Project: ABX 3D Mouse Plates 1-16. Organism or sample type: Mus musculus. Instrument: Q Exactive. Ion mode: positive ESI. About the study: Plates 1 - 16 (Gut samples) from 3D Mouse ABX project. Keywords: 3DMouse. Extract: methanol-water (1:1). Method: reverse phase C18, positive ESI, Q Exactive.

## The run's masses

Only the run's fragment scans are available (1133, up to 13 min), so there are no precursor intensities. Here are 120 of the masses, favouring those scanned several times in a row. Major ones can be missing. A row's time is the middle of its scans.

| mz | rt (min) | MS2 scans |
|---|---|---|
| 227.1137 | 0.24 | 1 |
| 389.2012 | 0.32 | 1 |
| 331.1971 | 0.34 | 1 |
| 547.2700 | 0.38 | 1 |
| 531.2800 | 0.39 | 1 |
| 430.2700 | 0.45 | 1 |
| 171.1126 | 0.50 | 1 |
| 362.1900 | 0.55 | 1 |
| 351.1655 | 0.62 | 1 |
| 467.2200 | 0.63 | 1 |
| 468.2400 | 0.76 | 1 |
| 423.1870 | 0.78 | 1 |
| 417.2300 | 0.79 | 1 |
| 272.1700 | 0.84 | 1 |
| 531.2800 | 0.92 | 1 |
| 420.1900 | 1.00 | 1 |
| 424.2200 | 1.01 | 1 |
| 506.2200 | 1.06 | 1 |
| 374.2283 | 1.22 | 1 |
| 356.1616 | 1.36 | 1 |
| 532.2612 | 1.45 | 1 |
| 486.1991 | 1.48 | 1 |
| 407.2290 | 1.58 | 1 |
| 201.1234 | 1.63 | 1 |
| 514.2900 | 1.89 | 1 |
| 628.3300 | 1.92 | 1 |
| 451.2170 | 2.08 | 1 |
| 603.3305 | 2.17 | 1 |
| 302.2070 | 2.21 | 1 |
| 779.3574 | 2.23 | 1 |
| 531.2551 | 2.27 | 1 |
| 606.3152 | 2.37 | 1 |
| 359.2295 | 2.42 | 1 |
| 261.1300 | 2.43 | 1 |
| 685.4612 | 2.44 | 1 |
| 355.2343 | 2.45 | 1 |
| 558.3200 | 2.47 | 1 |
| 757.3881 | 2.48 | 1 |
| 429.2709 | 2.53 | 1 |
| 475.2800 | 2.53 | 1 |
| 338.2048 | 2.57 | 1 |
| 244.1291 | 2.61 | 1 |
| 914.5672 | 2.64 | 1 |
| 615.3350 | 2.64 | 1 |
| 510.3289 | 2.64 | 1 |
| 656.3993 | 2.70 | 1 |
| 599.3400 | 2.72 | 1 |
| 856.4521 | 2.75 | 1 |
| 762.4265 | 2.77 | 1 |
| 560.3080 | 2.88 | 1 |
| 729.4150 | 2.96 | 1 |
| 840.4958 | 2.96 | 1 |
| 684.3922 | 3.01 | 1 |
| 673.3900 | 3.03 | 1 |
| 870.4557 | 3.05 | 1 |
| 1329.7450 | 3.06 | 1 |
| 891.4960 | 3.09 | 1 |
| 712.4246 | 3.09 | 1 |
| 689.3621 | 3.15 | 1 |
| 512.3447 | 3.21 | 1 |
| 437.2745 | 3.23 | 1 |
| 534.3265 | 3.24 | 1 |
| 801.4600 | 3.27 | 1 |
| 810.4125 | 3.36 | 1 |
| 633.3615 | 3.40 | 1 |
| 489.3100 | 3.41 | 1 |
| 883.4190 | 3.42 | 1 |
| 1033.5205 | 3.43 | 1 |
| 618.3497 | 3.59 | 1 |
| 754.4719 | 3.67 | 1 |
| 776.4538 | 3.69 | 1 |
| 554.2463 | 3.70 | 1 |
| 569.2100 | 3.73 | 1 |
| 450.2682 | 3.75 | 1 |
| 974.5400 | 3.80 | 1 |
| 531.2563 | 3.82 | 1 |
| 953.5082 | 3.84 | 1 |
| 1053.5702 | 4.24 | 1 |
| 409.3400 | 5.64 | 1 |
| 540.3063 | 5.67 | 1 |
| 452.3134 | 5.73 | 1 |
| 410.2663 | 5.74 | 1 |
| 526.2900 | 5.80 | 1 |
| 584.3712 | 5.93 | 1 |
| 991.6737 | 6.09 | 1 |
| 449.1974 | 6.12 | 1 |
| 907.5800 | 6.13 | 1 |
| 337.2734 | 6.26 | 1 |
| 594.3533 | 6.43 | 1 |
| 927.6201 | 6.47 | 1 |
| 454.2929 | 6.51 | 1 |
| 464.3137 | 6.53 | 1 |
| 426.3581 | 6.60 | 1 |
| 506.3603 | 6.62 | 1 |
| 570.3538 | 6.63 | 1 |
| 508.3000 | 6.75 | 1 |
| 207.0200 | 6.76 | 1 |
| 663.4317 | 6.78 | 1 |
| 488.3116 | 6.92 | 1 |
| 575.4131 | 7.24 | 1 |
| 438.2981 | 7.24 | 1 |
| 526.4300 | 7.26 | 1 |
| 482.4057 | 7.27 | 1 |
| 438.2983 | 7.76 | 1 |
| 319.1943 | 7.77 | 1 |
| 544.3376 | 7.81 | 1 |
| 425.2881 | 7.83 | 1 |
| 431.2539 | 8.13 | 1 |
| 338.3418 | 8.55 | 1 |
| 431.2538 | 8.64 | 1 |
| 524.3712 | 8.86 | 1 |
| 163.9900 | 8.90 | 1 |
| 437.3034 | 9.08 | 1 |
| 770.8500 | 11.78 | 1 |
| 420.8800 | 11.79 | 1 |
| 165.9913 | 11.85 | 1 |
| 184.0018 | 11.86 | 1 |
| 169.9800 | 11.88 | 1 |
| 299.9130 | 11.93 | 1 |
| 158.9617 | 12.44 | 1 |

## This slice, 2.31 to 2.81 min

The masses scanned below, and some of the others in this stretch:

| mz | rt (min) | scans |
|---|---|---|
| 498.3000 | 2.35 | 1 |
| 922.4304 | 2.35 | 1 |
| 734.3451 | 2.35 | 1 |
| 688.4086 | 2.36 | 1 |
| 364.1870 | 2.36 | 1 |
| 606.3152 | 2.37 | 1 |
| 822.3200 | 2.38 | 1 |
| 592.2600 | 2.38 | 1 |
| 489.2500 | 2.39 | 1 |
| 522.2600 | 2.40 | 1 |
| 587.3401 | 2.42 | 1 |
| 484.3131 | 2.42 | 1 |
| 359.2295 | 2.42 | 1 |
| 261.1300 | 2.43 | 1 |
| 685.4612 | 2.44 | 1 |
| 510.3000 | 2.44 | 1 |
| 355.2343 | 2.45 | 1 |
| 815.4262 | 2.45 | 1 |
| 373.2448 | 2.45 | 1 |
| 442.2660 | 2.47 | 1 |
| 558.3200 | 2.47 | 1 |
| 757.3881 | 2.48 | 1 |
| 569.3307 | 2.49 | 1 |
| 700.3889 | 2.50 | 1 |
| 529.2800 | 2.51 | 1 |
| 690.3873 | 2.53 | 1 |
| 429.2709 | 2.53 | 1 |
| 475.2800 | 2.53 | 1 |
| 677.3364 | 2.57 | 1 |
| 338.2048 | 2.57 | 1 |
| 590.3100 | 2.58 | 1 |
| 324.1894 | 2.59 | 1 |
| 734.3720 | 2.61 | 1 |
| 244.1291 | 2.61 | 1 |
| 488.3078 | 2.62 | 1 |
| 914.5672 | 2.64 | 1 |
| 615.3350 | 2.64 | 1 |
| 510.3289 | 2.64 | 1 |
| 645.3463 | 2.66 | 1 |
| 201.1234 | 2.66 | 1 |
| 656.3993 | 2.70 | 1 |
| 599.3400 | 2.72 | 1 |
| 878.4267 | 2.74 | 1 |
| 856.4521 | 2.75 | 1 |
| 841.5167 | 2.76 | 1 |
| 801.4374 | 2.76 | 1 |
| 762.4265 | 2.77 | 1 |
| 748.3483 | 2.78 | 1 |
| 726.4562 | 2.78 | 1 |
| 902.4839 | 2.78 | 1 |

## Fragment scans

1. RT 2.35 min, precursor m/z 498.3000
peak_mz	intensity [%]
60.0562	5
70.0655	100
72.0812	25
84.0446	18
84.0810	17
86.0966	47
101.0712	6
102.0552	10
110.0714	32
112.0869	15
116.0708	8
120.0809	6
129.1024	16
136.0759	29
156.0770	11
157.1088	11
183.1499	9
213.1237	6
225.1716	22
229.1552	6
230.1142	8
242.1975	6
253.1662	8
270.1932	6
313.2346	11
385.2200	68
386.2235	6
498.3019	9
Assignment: Small ions: 136.0759 C8H10NO+, 110.0714 C5H8N3+, 86.0966 C5H12N+, 72.0812 C4H10N+, 70.0655 C4H8N+. No formula scored well. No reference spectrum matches.

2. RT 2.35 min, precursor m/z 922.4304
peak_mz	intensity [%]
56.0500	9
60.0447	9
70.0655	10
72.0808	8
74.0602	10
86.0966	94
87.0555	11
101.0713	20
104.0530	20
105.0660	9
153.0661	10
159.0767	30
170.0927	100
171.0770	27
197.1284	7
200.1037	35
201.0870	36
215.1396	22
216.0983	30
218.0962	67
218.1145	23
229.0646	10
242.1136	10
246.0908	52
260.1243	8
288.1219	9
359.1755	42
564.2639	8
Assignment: Small ions: 171.0770 C7H11N2O3+, 170.0927 C7H12N3O2+, 159.0767 C6H11N2O3+, 101.0713 C4H9N2O+, 86.0966 C5H12N+. No formula scored well. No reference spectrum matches.

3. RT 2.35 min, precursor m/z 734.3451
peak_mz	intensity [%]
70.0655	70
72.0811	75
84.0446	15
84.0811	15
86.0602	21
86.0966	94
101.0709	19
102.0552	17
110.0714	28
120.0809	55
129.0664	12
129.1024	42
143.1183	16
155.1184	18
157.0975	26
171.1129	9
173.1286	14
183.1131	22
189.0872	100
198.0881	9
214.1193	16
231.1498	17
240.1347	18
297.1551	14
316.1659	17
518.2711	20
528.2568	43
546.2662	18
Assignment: Small ions: 120.0809 C8H10N+, 110.0714 C5H8N3+, 86.0966 C5H12N+, 72.0811 C4H10N+, 70.0655 C4H8N+. No formula scored well. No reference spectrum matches.

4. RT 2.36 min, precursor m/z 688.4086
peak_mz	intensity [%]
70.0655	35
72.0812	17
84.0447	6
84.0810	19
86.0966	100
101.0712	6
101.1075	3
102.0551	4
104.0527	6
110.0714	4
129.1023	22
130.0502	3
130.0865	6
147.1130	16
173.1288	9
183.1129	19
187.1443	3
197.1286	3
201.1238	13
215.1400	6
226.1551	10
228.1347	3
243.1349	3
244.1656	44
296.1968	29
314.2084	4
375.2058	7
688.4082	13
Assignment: Assigned ions: 244.1656 C11H22N3O3+, 86.0966 C5H12N+, 70.0655 C4H8N+. Best ion formula, uncertain: C31H58N7O8S+.
Structure candidates for C31H57N7O8S [M+H]+, most likely first:
  CCC(C)C(NC(=O)C(NC(=O)C(N)C(C)C)C(C)O)C(=O)NC(CCSC)C(=O)N1CCCC1C(=O)NC(CCCCN)C(=O)O 0.21
  not listed 0.79

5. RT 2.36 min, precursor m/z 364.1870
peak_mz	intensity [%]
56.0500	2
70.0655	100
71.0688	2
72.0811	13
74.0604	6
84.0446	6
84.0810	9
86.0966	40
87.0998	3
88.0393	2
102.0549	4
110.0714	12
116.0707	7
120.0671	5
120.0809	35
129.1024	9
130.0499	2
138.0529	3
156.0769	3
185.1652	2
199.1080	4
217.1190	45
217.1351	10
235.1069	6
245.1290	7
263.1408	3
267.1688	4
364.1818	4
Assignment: Assigned ions: 217.1190 C9H17N2O4+, 70.0655 C4H8N+. Tentatively Thr-Phe-Pro, CC(O)C(N)C(=O)NC(Cc1ccccc1)C(=O)N1CCCC1C(=O)O or a related isomer (C18H25N3O5, [M+H]+).
Structure candidates for C18H25N3O5 [M+H]+, most likely first:
  Thr-Phe-Pro, CC(O)C(N)C(=O)NC(Cc1ccccc1)C(=O)N1CCCC1C(=O)O 0.41
  Pro-Thr-Phe, CC(O)C(NC(=O)C1CCCN1)C(=O)NC(Cc1ccccc1)C(=O)O 0.04
  Phe-Thr-Pro, CC(O)C(NC(=O)C(N)Cc1ccccc1)C(=O)N1CCCC1C(=O)O 0.03
  not listed 0.52

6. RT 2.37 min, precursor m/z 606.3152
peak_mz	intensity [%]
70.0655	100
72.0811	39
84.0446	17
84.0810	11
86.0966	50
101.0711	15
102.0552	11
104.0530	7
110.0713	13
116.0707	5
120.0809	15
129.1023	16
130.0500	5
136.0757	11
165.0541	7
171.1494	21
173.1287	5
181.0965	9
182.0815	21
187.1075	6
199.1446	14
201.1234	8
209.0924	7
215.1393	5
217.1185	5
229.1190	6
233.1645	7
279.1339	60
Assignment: Best ion formula, uncertain: C29H44N5O9+.
Structure candidates for C29H43N5O9 [M+H]+, most likely first:
  CC(C)C(N)C(=O)NC(C(=O)NC(CCC(=O)O)C(=O)N1CCCC1C(=O)NC(Cc1ccc(O)cc1)C(=O)O)C(C)C (in silico) 0.11
  not listed 0.89

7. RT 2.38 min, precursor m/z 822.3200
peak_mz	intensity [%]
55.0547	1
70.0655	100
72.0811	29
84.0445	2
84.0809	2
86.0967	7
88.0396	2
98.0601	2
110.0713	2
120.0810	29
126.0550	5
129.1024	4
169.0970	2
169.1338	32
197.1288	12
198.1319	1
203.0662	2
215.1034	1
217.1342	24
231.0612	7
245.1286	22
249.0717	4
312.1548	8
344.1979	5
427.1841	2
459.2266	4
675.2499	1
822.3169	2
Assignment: Small ions: 169.1338 C9H17N2O+, 120.0810 C8H10N+, 86.0967 C5H12N+, 72.0811 C4H10N+, 70.0655 C4H8N+. No formula scored well. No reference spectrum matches.

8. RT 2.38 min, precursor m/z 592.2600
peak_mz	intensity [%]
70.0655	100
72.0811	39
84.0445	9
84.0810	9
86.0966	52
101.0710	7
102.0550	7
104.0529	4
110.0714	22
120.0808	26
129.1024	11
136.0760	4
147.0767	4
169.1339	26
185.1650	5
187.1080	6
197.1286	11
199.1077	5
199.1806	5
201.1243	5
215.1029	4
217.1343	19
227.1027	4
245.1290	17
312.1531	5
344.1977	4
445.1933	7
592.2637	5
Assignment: Best ion formula, uncertain: C25H39N5NaO10+. This ion alone may not settle the call.

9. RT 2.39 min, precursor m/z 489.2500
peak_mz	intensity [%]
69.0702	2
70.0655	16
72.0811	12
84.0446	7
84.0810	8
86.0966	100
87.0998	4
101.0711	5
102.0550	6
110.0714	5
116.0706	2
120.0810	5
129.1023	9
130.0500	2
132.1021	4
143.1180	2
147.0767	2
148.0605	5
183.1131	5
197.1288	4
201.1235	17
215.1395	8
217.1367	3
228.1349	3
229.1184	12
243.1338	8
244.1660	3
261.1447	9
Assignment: Small ions: 86.0966 C5H12N+, 84.0810 C5H10N+, 84.0446 C4H6NO+, 72.0811 C4H10N+, 70.0655 C4H8N+. Ranked ion formulas (unconfirmed): C28H33N4O4+ 0.17. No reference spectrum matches.

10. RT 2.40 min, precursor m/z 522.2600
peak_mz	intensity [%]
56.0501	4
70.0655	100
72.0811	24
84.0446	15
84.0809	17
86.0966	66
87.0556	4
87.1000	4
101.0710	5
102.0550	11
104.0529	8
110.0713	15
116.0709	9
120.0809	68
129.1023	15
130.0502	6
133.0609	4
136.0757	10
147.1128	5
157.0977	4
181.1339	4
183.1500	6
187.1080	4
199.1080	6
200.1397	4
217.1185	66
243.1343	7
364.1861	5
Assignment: Small ions: 120.0809 C8H10N+, 86.0966 C5H12N+, 84.0809 C5H10N+, 72.0811 C4H10N+, 70.0655 C4H8N+. Ranked ion formulas (unconfirmed): C29H36N3O6+ 0.35. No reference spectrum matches.

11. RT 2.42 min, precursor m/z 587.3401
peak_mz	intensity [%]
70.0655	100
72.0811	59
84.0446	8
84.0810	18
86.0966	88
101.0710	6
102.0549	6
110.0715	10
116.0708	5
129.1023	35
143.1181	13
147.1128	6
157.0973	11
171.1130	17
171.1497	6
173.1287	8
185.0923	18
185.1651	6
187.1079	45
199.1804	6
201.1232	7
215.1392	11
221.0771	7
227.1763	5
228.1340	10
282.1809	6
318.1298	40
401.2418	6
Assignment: Likely formula C26H46N6O9 ([M+H]+, ion C26H47N6O9+). This scan alone may not settle the call.

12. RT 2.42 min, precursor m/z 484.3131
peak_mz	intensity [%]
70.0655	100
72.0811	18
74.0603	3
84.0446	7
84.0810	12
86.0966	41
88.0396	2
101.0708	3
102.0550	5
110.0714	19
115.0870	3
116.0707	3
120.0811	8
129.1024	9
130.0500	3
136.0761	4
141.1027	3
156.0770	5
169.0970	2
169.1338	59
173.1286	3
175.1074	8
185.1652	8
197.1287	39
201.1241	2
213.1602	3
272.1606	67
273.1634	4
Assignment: Likely formula C23H41N5O6 ([M+H]+, ion C23H42N5O6+).

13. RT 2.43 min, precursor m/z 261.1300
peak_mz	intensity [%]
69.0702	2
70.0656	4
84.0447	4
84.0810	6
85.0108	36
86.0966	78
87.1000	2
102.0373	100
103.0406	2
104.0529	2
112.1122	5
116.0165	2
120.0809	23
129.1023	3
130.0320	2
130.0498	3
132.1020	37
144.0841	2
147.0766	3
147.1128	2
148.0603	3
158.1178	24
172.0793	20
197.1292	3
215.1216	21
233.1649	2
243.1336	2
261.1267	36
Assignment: No formula scored well. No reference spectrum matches.

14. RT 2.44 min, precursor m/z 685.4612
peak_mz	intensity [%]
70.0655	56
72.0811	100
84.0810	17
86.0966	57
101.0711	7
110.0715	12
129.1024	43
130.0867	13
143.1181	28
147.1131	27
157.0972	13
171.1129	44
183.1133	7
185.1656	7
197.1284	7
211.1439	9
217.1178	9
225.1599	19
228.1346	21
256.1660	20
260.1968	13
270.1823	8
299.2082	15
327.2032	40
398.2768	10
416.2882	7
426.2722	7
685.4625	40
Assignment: Likely formula C32H60N8O8 ([M+H]+, ion C32H61N8O8+).

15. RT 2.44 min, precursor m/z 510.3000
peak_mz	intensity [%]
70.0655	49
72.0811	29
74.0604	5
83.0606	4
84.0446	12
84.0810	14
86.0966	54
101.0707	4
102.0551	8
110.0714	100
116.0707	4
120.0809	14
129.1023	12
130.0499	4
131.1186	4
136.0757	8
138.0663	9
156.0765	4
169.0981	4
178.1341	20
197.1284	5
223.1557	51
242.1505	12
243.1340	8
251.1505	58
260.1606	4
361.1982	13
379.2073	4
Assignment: Small ions: 120.0809 C8H10N+, 110.0714 C5H8N3+, 86.0966 C5H12N+, 72.0811 C4H10N+, 70.0655 C4H8N+. No formula scored well. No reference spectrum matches.

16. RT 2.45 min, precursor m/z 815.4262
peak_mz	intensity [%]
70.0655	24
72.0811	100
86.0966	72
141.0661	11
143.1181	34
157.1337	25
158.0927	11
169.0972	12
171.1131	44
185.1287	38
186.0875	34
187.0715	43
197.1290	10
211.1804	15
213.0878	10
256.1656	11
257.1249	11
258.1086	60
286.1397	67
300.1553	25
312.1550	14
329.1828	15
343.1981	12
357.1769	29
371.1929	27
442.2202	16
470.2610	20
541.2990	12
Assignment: Small ions: 171.1131 C8H15N2O2+, 157.1337 C8H17N2O+, 143.1181 C7H15N2O+, 86.0966 C5H12N+, 72.0811 C4H10N+. No formula scored well. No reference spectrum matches.

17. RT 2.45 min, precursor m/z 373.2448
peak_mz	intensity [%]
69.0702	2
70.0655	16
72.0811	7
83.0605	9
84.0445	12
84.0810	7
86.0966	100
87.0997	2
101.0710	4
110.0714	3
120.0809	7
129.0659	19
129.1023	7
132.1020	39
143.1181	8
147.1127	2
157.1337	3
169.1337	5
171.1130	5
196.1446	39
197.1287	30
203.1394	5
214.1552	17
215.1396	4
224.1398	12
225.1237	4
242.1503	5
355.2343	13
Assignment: Losses from the precursor: H2O to 355.2343. Likely formula C17H32N4O5 ([M+H]+, ion C17H33N4O5+).
Structure candidates for C17H32N4O5 [M+H]+, most likely first:
  Gln-Ile-Leu, CCC(C)C(NC(=O)C(N)CCC(N)=O)C(=O)NC(CC(C)C)C(=O)O 0.08
  Gln-Leu-Ile, CCC(C)C(NC(=O)C(CC(C)C)NC(=O)C(N)CCC(N)=O)C(=O)O 0.05
  Gln-Leu-Leu, CC(C)CC(NC(=O)C(CC(C)C)NC(=O)C(N)CCC(N)=O)C(=O)O 0.05
  not listed 0.82

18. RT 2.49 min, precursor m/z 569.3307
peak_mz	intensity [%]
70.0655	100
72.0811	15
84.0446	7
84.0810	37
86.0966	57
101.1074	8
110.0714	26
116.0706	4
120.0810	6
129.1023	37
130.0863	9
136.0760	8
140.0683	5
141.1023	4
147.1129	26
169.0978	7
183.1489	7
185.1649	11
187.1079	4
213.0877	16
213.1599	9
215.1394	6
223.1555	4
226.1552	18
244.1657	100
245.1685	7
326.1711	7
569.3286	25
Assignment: Elutes with scan 11, and the two masses fit one molecule, C26H46N6O9, as [M+H]+ there and [M+H-H2O]+ here. That would make the ion C26H45N6O8+.

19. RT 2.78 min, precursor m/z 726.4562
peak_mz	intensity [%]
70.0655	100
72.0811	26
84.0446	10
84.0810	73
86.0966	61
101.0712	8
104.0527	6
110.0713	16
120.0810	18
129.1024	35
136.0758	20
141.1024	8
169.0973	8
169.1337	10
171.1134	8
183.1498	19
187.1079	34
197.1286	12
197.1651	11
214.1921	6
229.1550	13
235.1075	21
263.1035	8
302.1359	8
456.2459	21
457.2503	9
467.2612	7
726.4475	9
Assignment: Small ions: 136.0758 C8H10NO+, 86.0966 C5H12N+, 84.0810 C5H10N+, 72.0811 C4H10N+, 70.0655 C4H8N+. No formula scored well. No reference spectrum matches.

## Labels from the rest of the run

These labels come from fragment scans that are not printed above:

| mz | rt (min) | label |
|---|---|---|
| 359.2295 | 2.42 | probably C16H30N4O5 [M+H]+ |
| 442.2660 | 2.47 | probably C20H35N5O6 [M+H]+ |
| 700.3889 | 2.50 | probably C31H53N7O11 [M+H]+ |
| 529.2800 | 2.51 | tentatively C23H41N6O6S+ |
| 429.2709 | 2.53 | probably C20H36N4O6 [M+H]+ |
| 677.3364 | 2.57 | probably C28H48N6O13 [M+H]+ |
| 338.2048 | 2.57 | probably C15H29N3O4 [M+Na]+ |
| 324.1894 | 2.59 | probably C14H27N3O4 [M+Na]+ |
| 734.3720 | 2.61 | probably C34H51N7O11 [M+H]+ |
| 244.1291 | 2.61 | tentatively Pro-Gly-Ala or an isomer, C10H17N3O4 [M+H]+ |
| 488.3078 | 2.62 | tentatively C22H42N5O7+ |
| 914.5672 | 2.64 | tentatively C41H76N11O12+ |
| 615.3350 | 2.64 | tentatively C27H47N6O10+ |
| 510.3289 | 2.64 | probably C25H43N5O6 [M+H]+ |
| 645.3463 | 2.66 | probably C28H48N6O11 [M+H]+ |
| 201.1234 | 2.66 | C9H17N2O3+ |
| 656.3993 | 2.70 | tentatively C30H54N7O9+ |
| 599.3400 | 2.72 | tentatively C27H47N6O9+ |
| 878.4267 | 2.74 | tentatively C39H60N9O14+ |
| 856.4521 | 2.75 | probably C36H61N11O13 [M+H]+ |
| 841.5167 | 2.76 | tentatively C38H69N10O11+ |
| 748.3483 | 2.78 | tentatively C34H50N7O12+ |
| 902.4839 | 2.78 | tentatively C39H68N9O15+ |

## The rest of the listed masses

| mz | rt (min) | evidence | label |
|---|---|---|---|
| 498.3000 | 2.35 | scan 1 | unassigned |
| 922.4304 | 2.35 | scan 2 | unassigned |
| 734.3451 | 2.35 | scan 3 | unassigned |
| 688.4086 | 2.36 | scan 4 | tentatively C31H58N7O8S+ |
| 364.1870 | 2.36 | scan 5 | tentatively Thr-Phe-Pro or an isomer, C18H25N3O5 [M+H]+ |
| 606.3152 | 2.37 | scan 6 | tentatively C29H44N5O9+ |
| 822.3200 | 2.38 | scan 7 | unassigned |
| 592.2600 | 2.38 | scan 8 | tentatively C25H39N5NaO10+ |
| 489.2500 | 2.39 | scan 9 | unassigned |
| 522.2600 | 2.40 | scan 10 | unassigned |
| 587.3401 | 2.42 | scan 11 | probably C26H46N6O9 [M+H]+ |
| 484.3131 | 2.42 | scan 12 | probably C23H41N5O6 [M+H]+ |
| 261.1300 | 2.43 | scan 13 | unassigned |
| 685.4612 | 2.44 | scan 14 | probably C32H60N8O8 [M+H]+ |
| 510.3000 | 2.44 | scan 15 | unassigned |
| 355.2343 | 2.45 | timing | probably [M+H-H2O]+ of the molecule that gives 373.2448 (C17H32N4O5) |
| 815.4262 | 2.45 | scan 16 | unassigned |
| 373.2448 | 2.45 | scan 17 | probably C17H32N4O5 [M+H]+ |
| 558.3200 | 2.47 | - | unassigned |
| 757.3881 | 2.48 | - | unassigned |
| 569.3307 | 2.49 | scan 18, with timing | probably [M+H-H2O]+ of the molecule that gives 587.3401 (C26H46N6O9) |
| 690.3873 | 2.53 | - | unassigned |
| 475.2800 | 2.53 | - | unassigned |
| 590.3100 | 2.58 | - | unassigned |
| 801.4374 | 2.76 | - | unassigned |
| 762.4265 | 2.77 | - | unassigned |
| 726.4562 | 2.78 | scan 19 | unassigned |

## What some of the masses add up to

- At 2.42 min, 2 masses probably come from one molecule, C26H46N6O9: 587.3401 [M+H]+ and 569.3307 [M+H-H2O]+.
- At 2.45 min, 2 masses probably come from one molecule, C17H32N4O5: 373.2448 [M+H]+ and 355.2343 [M+H-H2O]+.